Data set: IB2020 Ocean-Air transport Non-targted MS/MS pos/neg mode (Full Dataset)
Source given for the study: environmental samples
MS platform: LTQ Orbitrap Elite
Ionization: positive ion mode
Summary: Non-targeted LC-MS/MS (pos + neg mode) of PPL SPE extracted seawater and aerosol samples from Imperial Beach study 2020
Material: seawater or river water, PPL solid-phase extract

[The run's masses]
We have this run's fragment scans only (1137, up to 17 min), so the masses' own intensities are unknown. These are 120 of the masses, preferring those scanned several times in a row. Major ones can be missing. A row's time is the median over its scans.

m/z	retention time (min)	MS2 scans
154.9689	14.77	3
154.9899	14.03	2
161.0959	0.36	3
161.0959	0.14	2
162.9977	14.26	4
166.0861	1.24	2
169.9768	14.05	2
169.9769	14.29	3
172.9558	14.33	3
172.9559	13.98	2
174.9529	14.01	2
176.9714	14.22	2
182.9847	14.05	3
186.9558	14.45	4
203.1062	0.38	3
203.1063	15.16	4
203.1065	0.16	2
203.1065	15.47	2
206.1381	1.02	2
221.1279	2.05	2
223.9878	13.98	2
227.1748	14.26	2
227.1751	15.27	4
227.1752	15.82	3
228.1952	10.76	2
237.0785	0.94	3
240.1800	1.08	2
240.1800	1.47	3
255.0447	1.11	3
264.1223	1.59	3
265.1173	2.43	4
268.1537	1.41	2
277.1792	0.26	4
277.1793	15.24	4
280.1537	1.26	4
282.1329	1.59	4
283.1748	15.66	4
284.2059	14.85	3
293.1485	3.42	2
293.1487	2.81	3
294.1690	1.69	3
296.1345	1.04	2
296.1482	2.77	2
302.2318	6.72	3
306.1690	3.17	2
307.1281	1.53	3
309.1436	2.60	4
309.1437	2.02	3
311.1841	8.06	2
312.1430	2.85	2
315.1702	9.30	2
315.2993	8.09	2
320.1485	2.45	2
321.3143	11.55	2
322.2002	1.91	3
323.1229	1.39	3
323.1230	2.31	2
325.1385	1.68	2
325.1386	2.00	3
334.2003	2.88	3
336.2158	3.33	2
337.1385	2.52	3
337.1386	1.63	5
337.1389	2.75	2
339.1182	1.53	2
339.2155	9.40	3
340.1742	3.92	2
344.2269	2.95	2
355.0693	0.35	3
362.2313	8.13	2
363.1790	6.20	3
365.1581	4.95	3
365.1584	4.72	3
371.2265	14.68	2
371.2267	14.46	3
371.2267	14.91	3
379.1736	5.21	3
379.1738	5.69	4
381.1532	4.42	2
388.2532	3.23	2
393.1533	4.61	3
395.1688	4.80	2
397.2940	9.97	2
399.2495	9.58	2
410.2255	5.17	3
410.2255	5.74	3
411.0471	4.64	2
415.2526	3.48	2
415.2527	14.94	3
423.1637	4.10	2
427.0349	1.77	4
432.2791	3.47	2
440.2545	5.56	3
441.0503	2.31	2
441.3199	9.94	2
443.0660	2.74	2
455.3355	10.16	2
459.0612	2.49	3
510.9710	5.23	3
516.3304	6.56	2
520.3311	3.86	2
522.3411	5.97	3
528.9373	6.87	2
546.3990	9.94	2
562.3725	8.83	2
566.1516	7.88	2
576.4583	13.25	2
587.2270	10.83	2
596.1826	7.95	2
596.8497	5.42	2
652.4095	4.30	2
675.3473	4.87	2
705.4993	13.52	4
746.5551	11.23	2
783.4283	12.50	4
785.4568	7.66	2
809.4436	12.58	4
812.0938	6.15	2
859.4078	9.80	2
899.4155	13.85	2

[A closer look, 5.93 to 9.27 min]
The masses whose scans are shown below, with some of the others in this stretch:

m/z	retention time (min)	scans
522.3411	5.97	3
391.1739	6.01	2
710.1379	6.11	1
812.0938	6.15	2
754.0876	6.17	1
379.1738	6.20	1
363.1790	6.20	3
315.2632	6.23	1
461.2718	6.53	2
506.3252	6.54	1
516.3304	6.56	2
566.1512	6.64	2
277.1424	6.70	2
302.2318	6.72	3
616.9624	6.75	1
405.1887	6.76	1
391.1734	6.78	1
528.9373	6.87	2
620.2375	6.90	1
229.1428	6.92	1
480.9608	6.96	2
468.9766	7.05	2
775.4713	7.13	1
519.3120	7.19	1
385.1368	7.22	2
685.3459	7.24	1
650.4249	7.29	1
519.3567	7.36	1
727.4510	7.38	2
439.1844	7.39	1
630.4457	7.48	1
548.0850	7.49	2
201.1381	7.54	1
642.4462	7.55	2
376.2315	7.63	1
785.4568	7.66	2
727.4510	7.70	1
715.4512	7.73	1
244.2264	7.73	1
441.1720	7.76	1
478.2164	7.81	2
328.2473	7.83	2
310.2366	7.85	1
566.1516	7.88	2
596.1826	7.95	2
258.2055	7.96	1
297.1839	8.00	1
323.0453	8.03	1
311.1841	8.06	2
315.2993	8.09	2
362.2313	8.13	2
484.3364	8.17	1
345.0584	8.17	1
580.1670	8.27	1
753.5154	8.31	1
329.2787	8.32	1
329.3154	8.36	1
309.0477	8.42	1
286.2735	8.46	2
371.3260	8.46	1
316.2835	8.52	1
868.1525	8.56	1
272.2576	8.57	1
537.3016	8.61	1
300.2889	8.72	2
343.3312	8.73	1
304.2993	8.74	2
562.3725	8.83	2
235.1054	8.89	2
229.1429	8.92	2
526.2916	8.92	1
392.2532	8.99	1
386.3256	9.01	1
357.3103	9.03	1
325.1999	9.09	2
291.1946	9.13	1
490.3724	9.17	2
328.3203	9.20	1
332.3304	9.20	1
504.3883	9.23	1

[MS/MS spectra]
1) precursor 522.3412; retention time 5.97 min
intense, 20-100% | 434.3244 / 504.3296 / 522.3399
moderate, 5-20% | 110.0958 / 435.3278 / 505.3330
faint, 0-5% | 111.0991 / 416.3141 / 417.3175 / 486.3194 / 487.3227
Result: Tentative composition C29H48NO7+. (p = 0.70).
Annotated peaks:
  110.0958: C7H12N+
  416.3141: C26H42NO3+
  434.3244: C26H44NO4+
  486.3194: C29H44NO5+
  504.3296: C29H46NO6+
  522.3399: C29H48NO7+ (precursor)

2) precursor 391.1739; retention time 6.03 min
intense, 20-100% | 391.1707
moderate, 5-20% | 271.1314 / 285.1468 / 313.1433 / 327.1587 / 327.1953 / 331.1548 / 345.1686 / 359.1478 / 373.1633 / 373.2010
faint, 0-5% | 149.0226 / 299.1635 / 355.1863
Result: C21H27O7+; most likely C21H26O7 as [M+H]+. No structure assigned. (p = 0.92).
Annotated peaks:
  149.0226: C8H5O3+
  271.1314: C17H19O3+
  285.1468: C18H21O3+
  345.1686: C20H25O5+
  359.1478: C20H23O6+
  373.1633: C21H25O6+
  391.1707: C21H27O7+ (precursor)

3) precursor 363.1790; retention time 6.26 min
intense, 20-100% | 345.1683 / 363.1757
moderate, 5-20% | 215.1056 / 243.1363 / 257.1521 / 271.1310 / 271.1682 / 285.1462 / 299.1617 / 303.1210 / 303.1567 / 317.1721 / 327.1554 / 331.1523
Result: C20H27O6+; most likely C20H26O6 as [M+H]+. No structure assigned. (p = 0.96).
Annotated peaks:
  215.1056: C14H15O2+
  243.1363: C16H19O2+
  257.1521: C17H21O2+
  271.1310: C17H19O3+
  271.1682: C18H23O2+
  285.1462: C18H21O3+
  299.1617: C19H23O3+
  303.1210: C17H19O5+
  303.1567: C18H23O4+
  317.1721: C19H25O4+
  331.1523: C19H23O5+
  345.1683: C20H25O5+
  363.1757: C20H27O6+ (precursor)

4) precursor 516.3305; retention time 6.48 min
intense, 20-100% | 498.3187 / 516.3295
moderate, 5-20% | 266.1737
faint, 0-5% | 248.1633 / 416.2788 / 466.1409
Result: Ion formula C30H46NO6+; adduct and structure open. (p = 1.00).
Annotated peaks:
  248.1633: C15H22NO2+
  266.1737: C15H24NO3+
  498.3187: C30H44NO5+
  516.3295: C30H46NO6+ (precursor)

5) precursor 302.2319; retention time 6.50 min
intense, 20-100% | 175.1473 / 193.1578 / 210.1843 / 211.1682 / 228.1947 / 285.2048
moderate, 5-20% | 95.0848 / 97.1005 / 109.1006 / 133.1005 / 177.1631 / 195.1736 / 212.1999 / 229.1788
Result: Ion formula C16H32NO4+; adduct and structure open. (p = 0.93).
Annotated peaks:
  95.0848: C7H11+
  97.1005: C7H13+
  109.1006: C8H13+
  133.1005: C10H13+
  175.1473: C13H19+
  177.1631: C13H21+
  193.1578: C13H21O+
  195.1736: C13H23O+
  210.1843: C13H24NO+
  211.1682: C13H23O2+
  212.1999: C13H26NO+
  228.1947: C13H26NO2+
  229.1788: C13H25O3+
  285.2048: C16H29O4+

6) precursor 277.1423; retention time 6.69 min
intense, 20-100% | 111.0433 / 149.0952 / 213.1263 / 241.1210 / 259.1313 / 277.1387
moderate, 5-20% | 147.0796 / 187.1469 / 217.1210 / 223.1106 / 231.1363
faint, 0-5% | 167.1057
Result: Ion formula C16H21O4+; adduct and structure open. (p = 0.99).
Annotated peaks:
  111.0433: C6H7O2+
  147.0796: C10H11O+
  149.0952: C10H13O+
  167.1057: C10H15O2+
  187.1469: C14H19+
  213.1263: C15H17O+
  217.1210: C14H17O2+
  223.1106: C16H15O+
  231.1363: C15H19O2+
  241.1210: C16H17O2+
  259.1313: C16H19O3+
  277.1387: C16H21O4+ (precursor)

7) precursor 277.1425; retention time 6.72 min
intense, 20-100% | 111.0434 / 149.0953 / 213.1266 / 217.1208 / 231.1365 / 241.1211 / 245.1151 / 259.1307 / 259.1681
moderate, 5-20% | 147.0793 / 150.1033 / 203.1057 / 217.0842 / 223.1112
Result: Ion formula C16H21O4+; adduct and structure open. (p = 0.99).
Annotated peaks:
  111.0434: C6H7O2+
  147.0793: C10H11O+
  149.0953: C10H13O+
  150.1033: C10H14O+•
  203.1057: C13H15O2+
  213.1266: C15H17O+
  217.0842: C13H13O3+
  217.1208: C14H17O2+
  223.1112: C16H15O+
  231.1365: C15H19O2+
  241.1211: C16H17O2+
  245.1151: C15H17O3+
  259.1307: C16H19O3+

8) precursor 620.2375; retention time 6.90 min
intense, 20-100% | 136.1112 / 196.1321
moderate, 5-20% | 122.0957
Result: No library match. No confident formula. By mass alone: 136.1112 C9H14N+, 122.0957 C8H12N+.

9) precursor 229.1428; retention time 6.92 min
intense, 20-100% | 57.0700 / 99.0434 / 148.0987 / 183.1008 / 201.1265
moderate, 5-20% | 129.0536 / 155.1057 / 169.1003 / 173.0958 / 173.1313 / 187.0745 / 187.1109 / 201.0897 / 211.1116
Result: C12H21O4+; most likely C12H20O4 as [M+H]+. No structure assigned. (p = 0.93). Likely class: Keto acids and derivatives.
Annotated peaks:
  57.0700: C4H9+
  99.0434: C5H7O2+
  129.0536: C6H9O3+
  155.1057: C9H15O2+
  183.1008: C10H15O3+

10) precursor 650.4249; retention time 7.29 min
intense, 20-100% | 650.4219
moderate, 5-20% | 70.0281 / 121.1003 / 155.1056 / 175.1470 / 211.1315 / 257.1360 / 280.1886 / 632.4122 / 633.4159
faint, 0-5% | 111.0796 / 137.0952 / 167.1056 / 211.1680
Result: Tentative composition C36H60NO9+. (p = 0.61).
Annotated peaks:
  70.0281: C3H4NO+
  111.0796: C7H11O+
  121.1003: C9H13+
  137.0952: C9H13O+
  155.1056: C9H15O2+
  167.1056: C10H15O2+
  175.1470: C13H19+
  211.1315: C12H19O3+
  211.1680: C13H23O2+
  257.1360: C13H21O5+
  280.1886: C16H26NO3+
  632.4122: C36H58NO8+
  650.4219: C36H60NO9+ (precursor)

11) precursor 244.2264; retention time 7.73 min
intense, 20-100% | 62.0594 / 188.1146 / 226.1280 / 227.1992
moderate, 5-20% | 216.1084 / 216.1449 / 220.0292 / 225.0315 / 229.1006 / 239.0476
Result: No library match. Ranked ion formulas (unconfirmed): C14H30NO2+ 0.58. Top candidate: [M+H]+ of C14H29NO2. Under C14H30NO2+: fragment formulas: 227.1992 C14H27O2+, 62.0594 C2H8NO+. Precursor loses NH3 to 227.1992.

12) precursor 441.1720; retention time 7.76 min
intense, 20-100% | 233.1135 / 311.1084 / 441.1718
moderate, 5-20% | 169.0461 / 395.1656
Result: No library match. No confident formula.

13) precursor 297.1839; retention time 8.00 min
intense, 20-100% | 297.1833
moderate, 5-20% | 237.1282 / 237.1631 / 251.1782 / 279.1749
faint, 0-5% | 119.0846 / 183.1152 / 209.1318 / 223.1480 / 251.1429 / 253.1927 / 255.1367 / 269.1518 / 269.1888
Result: Ion formula C20H25O2+; adduct and structure open. (p = 0.99).
Annotated peaks:
  119.0846: C9H11+
  183.1152: C14H15+
  209.1318: C16H17+
  237.1631: C18H21+
  251.1782: C19H23+
  253.1927: C19H25+
  255.1367: C17H19O2+
  269.1518: C18H21O2+
  269.1888: C19H25O+
  297.1833: C20H25O2+ (precursor)

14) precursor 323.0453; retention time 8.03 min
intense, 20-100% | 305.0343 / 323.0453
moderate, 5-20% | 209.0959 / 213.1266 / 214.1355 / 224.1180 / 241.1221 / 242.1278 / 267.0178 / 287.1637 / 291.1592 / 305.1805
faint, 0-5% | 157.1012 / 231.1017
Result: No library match. No confident formula. Precursor loses H2O to 305.0343.

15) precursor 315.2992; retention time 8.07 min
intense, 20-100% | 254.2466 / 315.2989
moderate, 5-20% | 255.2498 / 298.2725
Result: C18H39N2O2+; most likely C18H38N2O2 as [M+H]+. No structure assigned. (p = 0.99).
Annotated peaks:
  254.2466: C16H32NO+
  298.2725: C18H36NO2+
  315.2989: C18H39N2O2+ (precursor)
Ranked candidates for C18H38N2O2 [M+H]+:
  N-[2-(2-hydroxyethylamino)ethyl]tetradecanamide, CCCCCCCCCCCCCC(=O)NCCNCCO (0.18)
  something else (0.82)

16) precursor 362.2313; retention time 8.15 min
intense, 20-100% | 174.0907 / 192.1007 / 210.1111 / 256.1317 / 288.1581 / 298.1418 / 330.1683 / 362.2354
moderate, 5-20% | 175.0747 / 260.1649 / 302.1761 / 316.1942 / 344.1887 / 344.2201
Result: C21H32NO4+; most likely C21H31NO4 as [M+H]+. No structure assigned. (p = 0.73).
Annotated peaks:
  174.0907: C11H12NO+
  175.0747: C11H11O2+
  192.1007: C11H14NO2+
  210.1111: C11H16NO3+
  288.1581: C17H22NO3+
  344.2201: C21H30NO3+

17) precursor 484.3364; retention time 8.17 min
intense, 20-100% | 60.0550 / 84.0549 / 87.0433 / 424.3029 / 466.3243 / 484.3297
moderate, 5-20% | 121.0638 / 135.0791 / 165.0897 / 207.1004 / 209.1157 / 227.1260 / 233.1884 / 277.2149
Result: C25H46N3O6+; most likely C25H45N3O6 as [M+H]+. No structure assigned. (p = 0.73).
Annotated peaks:
  84.0549: C3H6N3+
  87.0433: C4H7O2+
  121.0638: C8H9O+
  135.0791: C9H11O+
  165.0897: C10H13O2+
  207.1004: C12H15O3+
  209.1157: C12H17O3+
  227.1260: C12H19O4+
  233.1884: C16H25O+
  277.2149: C18H29O2+
  424.3029: C24H42NO5+
  466.3243: C25H44N3O5+
  484.3297: C25H46N3O6+ (precursor)

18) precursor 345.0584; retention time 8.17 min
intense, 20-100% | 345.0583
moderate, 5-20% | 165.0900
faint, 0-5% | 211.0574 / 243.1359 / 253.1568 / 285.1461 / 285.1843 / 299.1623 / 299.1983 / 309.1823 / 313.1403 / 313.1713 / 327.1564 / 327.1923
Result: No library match. No confident formula.

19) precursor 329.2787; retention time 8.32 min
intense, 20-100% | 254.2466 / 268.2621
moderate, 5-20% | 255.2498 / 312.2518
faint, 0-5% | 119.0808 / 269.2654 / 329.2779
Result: Ion formula C18H37N2O3+; adduct and structure open. (p = 1.00).
Annotated peaks:
  119.0808: C4H11N2O2+
  254.2466: C16H32NO+
  268.2621: C17H34NO+
  312.2518: C18H34NO3+
  329.2779: C18H37N2O3+ (precursor)

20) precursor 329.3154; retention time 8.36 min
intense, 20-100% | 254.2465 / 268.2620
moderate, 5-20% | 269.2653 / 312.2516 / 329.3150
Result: Ion formula C19H41N2O2+; adduct and structure open. (p = 0.94).
Annotated peaks:
  254.2465: C16H32NO+
  268.2620: C17H34NO+
  329.3150: C19H41N2O2+ (precursor)
Ranked candidates for C19H40N2O2 [M+H]+:
  N,N-dimethyl-3-(tetradecanoylamino)propan-1-amine oxide, CCCCCCCCCCCCCC(=O)NCCC[N+](C)(C)[O-] (0.20)
  something else (0.80)

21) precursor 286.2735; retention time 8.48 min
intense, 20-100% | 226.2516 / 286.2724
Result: C17H36NO2+; most likely C17H35NO2 as [M+H]+. No structure assigned. This scan alone may not settle the call. (p = 0.73).
Annotated peaks:
  226.2516: C15H32N+
  286.2724: C17H36NO2+ (precursor)

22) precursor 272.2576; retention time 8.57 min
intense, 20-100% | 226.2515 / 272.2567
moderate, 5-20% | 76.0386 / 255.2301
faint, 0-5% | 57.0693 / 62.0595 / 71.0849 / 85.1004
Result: Ion formula C16H34NO2+; adduct and structure open. (p = 1.00). Likely class: Carboxylic acids and derivatives.
Annotated peaks:
  57.0693: C4H9+
  62.0595: C2H8NO+
  71.0849: C5H11+
  76.0386: C2H6NO2+
  85.1004: C6H13+
  226.2515: C15H32N+
  255.2301: C16H31O2+
  272.2567: C16H34NO2+ (precursor)

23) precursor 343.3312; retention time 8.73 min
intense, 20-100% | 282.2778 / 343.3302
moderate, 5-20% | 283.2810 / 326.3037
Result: C20H43N2O2+; most likely C20H42N2O2 as [M+H]+. No structure assigned. (p = 0.99).
Annotated peaks:
  282.2778: C18H36NO+
  326.3037: C20H40NO2+
  343.3302: C20H43N2O2+ (precursor)

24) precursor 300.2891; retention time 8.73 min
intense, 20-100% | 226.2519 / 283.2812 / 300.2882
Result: C18H38NO2+; most likely C18H37NO2 as [M+H]+. No structure assigned. (p = 0.80). Likely class: Carboxylic acids and derivatives.
Annotated peaks:
  226.2519: C15H32N+
  300.2882: C18H38NO2+ (precursor)
Ranked candidates for C18H37NO2 [M+H]+:
  3-dehydro-sphinganine, CCCCCCCCCCCCCCCC(=O)C(N)CO (0.14)
  something else (0.86)

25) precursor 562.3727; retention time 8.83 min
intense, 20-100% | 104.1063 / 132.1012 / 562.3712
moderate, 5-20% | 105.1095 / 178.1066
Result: [M+H]+ of C32H51NO7; a weak lead is LDGCC 22:6, CCC=CCC=CCC=CCC=CCC=CCC=CCCC(=O)OCC(O)COC(OCC[N+](C)(C)C)C(=O)[O-] or something close to it. (p = 0.66).
Annotated peaks:
  104.1063: C5H14NO+
  132.1012: C6H14NO2+
  178.1066: C7H16NO4+
  562.3712: C32H52NO7+ (precursor)

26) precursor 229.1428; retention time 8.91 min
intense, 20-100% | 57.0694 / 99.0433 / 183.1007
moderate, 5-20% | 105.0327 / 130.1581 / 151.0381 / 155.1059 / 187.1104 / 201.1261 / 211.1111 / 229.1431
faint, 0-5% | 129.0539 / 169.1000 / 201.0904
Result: C12H21O4+; most likely C12H20O4 as [M+H]+. No structure assigned. (p = 0.95). Likely class: Keto acids and derivatives.
Annotated peaks:
  57.0694: C4H9+
  99.0433: C5H7O2+
  105.0327: C7H5O+
  129.0539: C6H9O3+
  155.1059: C9H15O2+
  183.1007: C10H15O3+
  229.1431: C12H21O4+ (precursor)

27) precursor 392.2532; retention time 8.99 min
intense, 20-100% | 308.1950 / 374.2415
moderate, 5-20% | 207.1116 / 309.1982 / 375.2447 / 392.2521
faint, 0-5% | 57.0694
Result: C21H34N3O4+; most likely C21H33N3O4 as [M+H]+. No structure assigned. (p = 0.98). Likely class: Benzene and substituted derivatives.
Annotated peaks:
  57.0694: C4H9+
  207.1116: C11H15N2O2+
  308.1950: C16H26N3O3+
  374.2415: C21H32N3O3+
  392.2521: C21H34N3O4+ (precursor)
Ranked candidates for C21H33N3O4 [M+H]+:
  CC(C)(C)C(=O)Nc1cc(NC(=O)C(C)(C)C)c(O)c(NC(=O)C(C)(C)C)c1 (in silico) (0.04)
  CC(C)CC(=O)Nc1cc(NC(=O)CC(C)C)c(O)c(NC(=O)CC(C)C)c1 (in silico) (0.04)
  CCCCC(=O)Nc1cc(NC(=O)CCCC)c(O)c(NC(=O)CCCC)c1 (in silico) (0.03)
  something else (0.89)

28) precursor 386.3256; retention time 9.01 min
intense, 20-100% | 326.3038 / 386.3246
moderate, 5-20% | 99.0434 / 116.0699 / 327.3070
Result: Ion formula C22H44NO4+; adduct and structure open. (p = 1.00).
Annotated peaks:
  99.0434: C5H7O2+
  116.0699: C5H10NO2+
  326.3038: C20H40NO2+
  386.3246: C22H44NO4+ (precursor)

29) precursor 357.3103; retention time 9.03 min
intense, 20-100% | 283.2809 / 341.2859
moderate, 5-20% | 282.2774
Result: Tentative composition C20H41N2O3+. Some main peaks are unassigned, so the spectrum may be mixed.

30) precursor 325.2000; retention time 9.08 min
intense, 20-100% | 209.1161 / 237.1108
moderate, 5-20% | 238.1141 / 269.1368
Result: C18H29O5+; most likely C18H28O5 as [M+H]+. No structure assigned. (p = 0.82).
Annotated peaks:
  209.1161: C12H17O3+
  237.1108: C13H17O4+
  269.1368: C14H21O5+

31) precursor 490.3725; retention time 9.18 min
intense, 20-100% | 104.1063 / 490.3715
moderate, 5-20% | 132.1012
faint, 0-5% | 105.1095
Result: [M+H]+ of C26H51NO7; probably LDGCC 16:0, CCCCCCCCCCCCCCCC(=O)OCC(O)COC(OCC[N+](C)(C)C)C(=O)[O-] or a near isomer. (p = 0.84).
Annotated peaks:
  104.1063: C5H14NO+
  132.1012: C6H14NO2+
  490.3715: C26H52NO7+ (precursor)

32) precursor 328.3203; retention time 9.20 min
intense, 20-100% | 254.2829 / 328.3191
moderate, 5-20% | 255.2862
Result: Ion formula C20H42NO2+; adduct and structure open. (p = 1.00). Likely class: Carboxylic acids and derivatives.
Annotated peaks:
  254.2829: C17H36N+
  328.3191: C20H42NO2+ (precursor)

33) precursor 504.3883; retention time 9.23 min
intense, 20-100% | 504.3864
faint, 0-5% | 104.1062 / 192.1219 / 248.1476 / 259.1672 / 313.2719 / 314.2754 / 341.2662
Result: Formula only (level 4): ion C27H54NO7+; adduct uncertain.
Annotated peaks:
  192.1219: C8H18NO4+
  248.1476: C11H22NO5+
  259.1672: C17H23O2+
  313.2719: C19H37O3+
  341.2662: C20H37O4+
  504.3864: C27H54NO7+ (precursor)

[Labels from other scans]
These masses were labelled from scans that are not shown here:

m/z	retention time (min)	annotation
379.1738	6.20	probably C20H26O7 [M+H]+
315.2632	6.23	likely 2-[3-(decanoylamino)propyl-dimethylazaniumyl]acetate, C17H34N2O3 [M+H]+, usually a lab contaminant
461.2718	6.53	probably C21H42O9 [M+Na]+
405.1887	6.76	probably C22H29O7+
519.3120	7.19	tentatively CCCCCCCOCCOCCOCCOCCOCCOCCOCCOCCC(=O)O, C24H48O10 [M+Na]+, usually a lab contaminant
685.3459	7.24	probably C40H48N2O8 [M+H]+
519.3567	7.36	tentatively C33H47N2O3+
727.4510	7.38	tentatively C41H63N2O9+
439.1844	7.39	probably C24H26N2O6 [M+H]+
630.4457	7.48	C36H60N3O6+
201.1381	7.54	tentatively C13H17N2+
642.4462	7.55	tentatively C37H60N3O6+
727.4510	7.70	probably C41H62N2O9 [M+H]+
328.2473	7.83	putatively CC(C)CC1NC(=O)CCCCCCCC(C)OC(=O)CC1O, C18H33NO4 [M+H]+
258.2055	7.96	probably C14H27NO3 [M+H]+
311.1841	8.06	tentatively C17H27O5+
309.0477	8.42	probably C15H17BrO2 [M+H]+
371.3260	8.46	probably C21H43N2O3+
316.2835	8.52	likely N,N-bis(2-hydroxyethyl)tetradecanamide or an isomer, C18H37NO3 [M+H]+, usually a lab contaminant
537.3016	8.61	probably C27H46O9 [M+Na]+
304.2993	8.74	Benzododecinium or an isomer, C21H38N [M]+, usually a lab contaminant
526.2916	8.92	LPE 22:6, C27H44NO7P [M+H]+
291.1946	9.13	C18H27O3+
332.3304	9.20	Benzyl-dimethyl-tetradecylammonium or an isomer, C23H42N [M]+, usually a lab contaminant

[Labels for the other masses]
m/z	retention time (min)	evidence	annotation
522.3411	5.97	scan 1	tentatively C29H48NO7+
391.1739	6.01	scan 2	probably C21H26O7 [M+H]+
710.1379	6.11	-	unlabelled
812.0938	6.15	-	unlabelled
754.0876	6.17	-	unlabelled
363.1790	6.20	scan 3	probably C20H26O6 [M+H]+
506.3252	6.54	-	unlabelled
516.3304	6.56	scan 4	C30H46NO6+
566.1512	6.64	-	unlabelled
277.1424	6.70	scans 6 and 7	C16H21O4+
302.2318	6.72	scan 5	C16H32NO4+
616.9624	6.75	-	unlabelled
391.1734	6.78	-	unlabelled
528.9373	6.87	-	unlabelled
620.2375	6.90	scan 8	unlabelled
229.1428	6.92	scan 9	probably C12H20O4 [M+H]+
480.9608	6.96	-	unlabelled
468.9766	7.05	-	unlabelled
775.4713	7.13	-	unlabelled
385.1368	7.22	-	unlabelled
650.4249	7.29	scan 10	tentatively C36H60NO9+
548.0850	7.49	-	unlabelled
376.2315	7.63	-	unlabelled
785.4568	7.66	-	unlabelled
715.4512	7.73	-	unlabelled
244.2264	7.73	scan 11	unlabelled
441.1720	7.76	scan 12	unlabelled
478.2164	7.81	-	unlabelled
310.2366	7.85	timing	probably [M+H-H2O]+ of the molecule that gives 328.2473 (putatively CC(C)CC1NC(=O)CCCCCCCC(C)OC(=O)CC1O)
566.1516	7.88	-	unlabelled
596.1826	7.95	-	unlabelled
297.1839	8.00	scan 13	C20H25O2+
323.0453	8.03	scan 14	unlabelled
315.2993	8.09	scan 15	probably C18H38N2O2 [M+H]+
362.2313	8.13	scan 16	probably C21H31NO4 [M+H]+
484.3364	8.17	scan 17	probably C25H45N3O6 [M+H]+
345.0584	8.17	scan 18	unlabelled
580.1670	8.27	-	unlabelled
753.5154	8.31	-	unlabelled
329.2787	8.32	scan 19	C18H37N2O3+
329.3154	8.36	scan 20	C19H41N2O2+
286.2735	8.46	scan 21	probably C17H35NO2 [M+H]+
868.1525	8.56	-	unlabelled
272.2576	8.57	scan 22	C16H34NO2+
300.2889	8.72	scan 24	probably C18H37NO2 [M+H]+
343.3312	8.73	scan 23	probably C20H42N2O2 [M+H]+
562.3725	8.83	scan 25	tentatively LDGCC 22:6 or an isomer, C32H51NO7 [M+H]+
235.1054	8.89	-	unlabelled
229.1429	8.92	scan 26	probably C12H20O4 [M+H]+
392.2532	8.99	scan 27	probably C21H33N3O4 [M+H]+
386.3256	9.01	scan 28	C22H44NO4+
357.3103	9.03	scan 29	tentatively C20H41N2O3+ (the spectrum may be mixed)
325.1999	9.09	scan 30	probably C18H28O5 [M+H]+
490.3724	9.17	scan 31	likely LDGCC 16:0 or an isomer, C26H51NO7 [M+H]+
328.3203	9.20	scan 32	C20H42NO2+
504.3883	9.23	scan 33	C27H54NO7+

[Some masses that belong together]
- At 7.83 min, 2 masses probably come from one molecule, putatively CC(C)CC1NC(=O)CCCCCCCC(C)OC(=O)CC1O (C18H33NO4): 328.2473 [M+H]+ and 310.2366 [M+H-H2O]+.